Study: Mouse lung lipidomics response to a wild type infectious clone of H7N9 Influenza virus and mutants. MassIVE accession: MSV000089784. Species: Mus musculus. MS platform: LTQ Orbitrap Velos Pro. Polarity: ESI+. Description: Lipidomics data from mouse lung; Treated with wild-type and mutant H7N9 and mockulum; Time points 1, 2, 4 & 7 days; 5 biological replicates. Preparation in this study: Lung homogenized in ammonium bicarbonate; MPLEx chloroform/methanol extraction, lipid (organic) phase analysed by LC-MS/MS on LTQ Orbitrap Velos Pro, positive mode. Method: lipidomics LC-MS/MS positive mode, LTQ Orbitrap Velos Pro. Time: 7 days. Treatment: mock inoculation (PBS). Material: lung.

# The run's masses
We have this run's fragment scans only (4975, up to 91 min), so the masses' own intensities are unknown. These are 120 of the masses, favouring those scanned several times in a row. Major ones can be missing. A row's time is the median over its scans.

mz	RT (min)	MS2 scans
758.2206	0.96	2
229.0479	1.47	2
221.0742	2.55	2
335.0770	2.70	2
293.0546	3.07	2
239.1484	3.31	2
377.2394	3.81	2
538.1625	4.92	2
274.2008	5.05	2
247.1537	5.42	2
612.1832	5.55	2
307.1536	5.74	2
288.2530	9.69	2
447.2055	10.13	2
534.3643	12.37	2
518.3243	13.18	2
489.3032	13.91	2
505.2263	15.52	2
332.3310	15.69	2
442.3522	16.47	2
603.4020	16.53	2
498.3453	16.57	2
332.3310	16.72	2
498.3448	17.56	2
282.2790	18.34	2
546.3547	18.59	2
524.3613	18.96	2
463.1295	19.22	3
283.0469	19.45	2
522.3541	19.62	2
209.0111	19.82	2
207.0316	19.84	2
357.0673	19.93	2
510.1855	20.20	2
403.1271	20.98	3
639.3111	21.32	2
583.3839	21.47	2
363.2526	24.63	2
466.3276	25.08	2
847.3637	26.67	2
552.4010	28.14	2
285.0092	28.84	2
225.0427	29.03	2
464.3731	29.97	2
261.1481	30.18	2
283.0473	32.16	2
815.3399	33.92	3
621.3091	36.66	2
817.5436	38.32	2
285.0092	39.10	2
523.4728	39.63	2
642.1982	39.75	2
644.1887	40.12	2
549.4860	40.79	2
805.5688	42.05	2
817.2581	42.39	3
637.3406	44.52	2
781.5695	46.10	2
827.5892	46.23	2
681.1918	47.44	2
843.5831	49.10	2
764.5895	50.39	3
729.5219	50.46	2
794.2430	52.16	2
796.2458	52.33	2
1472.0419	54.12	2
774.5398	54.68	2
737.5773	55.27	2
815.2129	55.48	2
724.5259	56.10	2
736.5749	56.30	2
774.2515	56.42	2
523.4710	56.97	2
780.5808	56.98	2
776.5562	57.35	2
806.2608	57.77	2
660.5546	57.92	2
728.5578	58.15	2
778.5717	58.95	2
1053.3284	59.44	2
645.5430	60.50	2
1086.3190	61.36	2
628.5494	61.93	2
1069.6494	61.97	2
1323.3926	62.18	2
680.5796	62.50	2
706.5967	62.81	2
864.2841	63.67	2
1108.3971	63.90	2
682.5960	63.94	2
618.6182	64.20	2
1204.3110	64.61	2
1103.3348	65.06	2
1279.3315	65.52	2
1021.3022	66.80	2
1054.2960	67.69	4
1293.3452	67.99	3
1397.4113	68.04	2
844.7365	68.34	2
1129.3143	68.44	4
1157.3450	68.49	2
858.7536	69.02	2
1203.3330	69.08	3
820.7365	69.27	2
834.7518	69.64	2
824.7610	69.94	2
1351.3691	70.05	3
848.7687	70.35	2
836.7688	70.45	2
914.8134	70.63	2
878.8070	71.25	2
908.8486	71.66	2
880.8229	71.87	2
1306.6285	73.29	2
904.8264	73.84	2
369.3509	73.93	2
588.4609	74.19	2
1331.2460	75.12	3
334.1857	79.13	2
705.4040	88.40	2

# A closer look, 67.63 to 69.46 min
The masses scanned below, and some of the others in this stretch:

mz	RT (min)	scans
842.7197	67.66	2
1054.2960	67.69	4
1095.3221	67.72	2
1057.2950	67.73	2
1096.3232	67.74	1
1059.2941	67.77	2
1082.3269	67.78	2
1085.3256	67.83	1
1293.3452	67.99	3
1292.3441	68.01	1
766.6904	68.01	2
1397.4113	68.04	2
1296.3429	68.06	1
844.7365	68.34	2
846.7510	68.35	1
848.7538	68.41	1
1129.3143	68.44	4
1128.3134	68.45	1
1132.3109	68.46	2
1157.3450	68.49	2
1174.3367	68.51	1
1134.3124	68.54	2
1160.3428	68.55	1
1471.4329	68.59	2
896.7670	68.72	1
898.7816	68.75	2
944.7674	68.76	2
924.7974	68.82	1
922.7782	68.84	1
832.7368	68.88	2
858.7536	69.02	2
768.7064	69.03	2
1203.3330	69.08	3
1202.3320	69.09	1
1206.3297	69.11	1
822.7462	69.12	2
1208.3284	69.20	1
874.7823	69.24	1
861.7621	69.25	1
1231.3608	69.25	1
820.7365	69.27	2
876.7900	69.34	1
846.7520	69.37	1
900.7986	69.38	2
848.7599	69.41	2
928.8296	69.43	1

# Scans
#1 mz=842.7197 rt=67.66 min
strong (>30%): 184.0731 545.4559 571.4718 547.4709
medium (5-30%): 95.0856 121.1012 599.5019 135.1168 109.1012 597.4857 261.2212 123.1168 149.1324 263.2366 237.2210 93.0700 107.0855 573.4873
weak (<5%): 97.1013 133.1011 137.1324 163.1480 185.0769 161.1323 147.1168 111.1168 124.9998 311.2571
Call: [M+NH4]+ of TG 50:5, C53H92O6 (rule-based lipid annotation).

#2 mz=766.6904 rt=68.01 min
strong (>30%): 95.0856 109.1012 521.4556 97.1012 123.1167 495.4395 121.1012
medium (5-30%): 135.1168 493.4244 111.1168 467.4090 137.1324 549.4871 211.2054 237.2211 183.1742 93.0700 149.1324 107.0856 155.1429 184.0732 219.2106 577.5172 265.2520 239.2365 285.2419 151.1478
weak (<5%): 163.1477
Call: Lipid: TG 44:1 (C47H88O6, [M+NH4]+).

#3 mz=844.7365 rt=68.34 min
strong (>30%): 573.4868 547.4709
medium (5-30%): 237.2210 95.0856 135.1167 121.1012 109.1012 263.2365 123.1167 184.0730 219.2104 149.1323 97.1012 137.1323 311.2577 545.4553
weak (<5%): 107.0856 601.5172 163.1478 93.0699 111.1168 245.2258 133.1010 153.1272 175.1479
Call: Assigned product ions: 573.4868 C37H65O4+, 547.4709 C35H63O4+, 237.2210 C16H29O+, 95.0856 C7H11+. Level 3: TG 50:4 | C53H94O6 | [M+NH4]+.

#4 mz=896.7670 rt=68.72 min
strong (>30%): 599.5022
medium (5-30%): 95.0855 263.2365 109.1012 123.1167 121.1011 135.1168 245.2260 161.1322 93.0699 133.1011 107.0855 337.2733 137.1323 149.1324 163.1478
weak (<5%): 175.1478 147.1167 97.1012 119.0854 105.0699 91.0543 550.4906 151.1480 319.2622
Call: Assigned ions: 599.5022 C39H67O4+, 95.0855 C7H11+. Lipid: TG 54:6 (C57H98O6, [M+NH4]+).

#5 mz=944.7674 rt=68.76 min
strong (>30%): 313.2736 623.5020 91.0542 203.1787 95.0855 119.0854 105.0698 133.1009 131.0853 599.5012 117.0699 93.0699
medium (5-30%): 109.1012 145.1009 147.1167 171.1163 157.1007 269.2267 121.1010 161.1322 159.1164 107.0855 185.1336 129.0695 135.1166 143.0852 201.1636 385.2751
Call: Fragments: 623.5020 C41H67O4+, 313.2736 C19H37O3+. Ion formula C61H102NO6+; adduct and structure open. (p = 1.00)

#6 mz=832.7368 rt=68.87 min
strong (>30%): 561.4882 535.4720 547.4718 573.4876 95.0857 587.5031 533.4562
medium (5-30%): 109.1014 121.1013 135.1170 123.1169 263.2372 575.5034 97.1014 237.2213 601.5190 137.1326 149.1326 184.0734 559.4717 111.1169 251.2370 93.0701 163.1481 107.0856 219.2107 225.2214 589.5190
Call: Peaks explained: 561.4882 C36H65O4+, 535.4720 C34H63O4+. Level 3: TG 49:3 | C52H94O6 | [M+NH4]+. Sum composition; the individual chains are not resolved.

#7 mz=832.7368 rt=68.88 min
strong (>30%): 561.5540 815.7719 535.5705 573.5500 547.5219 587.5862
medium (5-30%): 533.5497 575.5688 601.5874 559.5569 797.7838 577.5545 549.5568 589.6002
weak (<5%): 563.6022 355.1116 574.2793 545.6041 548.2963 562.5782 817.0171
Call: Ion formula probably C52H98NO6+.

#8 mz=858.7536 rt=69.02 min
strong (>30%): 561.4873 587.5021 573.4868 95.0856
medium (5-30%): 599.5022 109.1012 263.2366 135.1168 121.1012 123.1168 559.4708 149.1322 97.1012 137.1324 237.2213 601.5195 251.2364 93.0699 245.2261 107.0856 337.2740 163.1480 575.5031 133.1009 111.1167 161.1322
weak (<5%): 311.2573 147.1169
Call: Level 3: TG 51:4 | C54H96O6 | [M+NH4]+. Sum composition; the individual chains are not resolved.

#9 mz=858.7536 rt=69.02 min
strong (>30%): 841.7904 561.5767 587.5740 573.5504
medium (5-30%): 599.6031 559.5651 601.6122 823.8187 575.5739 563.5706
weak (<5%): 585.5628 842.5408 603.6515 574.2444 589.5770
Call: Peaks explained: 587.5740 C40H75O2+, 575.5739 C39H75O2+. Ion formula probably C54H100NO6+.

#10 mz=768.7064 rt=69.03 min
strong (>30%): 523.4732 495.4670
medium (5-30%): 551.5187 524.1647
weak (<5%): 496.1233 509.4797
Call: Ion formula probably C47H94NO6+.

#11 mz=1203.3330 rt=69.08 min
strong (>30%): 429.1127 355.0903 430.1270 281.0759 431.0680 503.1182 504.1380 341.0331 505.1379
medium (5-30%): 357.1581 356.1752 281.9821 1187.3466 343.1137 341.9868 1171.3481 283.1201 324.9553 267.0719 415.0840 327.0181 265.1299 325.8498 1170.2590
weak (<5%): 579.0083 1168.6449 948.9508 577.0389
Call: Likely siloxane background ion. This scan alone may not settle the call. (p = 0.93)

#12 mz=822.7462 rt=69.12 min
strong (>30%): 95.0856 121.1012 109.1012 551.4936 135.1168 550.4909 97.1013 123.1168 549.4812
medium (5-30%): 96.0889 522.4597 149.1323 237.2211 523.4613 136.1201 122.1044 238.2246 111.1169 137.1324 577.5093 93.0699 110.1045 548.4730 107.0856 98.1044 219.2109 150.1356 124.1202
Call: Low-mass fragments fit 135.1168 C10H15+, 121.1012 C9H13+, 109.1012 C8H13+, 97.1013 C7H13+, 95.0856 C7H11+. No confident formula. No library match.

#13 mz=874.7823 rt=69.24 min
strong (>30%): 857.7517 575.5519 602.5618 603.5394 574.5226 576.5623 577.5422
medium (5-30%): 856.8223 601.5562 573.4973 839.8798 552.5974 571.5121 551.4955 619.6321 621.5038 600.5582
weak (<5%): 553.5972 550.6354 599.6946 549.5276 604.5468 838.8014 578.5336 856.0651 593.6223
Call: Fragments: 601.5562 C40H73O3+, 600.5582 C36H74NO5+. Ion formula probably C55H104NO6+.

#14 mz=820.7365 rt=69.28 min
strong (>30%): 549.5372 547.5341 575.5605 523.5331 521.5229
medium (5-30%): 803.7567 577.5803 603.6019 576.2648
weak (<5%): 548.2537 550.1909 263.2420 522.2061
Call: Ion formula probably C51H98NO6+. This scan alone may not settle the call.

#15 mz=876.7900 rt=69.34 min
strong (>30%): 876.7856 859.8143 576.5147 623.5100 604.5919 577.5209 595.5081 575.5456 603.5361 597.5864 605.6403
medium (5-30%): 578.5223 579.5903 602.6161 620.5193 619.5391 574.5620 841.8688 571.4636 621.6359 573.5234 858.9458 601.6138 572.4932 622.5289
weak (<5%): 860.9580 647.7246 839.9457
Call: Ion formula probably C55H104NO6+. What was isolated is the M+2 isotope of that ion.

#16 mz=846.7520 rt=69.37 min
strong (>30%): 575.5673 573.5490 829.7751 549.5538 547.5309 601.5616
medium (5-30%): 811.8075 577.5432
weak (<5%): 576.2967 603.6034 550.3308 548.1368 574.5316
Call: Ion formula C53H100NO6+; adduct and structure open. This scan alone may not settle the call.

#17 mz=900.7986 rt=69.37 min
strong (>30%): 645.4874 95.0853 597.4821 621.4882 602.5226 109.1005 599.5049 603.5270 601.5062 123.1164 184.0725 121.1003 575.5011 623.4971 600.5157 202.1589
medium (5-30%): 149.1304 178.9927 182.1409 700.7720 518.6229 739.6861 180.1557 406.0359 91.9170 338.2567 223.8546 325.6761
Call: Low-mass fragments fit 123.1164 C9H15+, 109.1005 C8H13+, 95.0853 C7H11+. No confident formula. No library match.

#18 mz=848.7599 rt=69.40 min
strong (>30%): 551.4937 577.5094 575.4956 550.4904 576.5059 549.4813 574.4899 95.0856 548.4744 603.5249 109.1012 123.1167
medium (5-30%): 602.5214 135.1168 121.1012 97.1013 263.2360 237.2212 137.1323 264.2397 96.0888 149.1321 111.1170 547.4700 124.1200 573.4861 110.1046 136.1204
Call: Ion formula probably C53H100NO6+. What was isolated is the M+2 isotope of that ion.

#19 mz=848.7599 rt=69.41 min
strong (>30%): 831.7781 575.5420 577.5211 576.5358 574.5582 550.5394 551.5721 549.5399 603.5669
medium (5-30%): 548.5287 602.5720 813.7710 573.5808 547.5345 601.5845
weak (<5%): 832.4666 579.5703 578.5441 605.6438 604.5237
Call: Ion formula probably C53H100NO6+. What was isolated is the M+2 isotope of that ion.

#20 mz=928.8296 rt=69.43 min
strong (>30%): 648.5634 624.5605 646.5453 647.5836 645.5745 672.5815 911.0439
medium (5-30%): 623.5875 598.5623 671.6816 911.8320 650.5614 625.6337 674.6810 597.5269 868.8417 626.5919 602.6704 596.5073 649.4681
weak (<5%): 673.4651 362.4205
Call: Ion formula probably C59H110NO6+.

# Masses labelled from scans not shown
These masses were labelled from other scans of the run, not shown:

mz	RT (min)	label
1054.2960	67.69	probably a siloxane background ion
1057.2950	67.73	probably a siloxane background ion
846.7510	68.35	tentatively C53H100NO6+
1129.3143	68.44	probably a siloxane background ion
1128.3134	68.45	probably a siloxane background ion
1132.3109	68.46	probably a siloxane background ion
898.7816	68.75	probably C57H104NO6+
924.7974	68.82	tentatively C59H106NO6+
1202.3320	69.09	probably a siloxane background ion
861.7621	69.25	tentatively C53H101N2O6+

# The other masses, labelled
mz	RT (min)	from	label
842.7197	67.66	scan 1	TG 50:5, C53H92O6 [M+NH4]+
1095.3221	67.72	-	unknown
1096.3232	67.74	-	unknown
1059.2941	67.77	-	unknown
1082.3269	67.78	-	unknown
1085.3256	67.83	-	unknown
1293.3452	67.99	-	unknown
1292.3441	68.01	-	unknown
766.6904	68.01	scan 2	TG 44:1, C47H88O6 [M+NH4]+
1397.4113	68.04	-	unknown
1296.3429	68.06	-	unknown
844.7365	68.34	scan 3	TG 50:4, C53H94O6 [M+NH4]+
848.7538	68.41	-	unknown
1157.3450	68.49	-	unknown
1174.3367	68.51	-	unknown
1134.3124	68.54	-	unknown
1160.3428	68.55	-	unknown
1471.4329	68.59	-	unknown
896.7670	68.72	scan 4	TG 54:6, C57H98O6 [M+NH4]+
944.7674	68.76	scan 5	C61H102NO6+
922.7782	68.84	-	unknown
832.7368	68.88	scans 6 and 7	TG 49:3, C52H94O6 [M+NH4]+
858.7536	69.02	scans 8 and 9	TG 51:4, C54H96O6 [M+NH4]+
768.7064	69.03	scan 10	tentatively C47H94NO6+
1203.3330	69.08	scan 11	probably a siloxane background ion
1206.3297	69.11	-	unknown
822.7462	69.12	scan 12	unknown
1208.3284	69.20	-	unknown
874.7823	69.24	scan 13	tentatively C55H104NO6+
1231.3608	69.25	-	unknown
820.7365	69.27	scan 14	tentatively C51H98NO6+
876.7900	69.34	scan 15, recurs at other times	perhaps an isotope peak of C55H104NO6+ (perhaps background, or a peak's tail)
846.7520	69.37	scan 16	probably C53H100NO6+
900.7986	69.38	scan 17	unknown
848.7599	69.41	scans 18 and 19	perhaps an isotope peak of C53H100NO6+
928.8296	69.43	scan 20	tentatively C59H110NO6+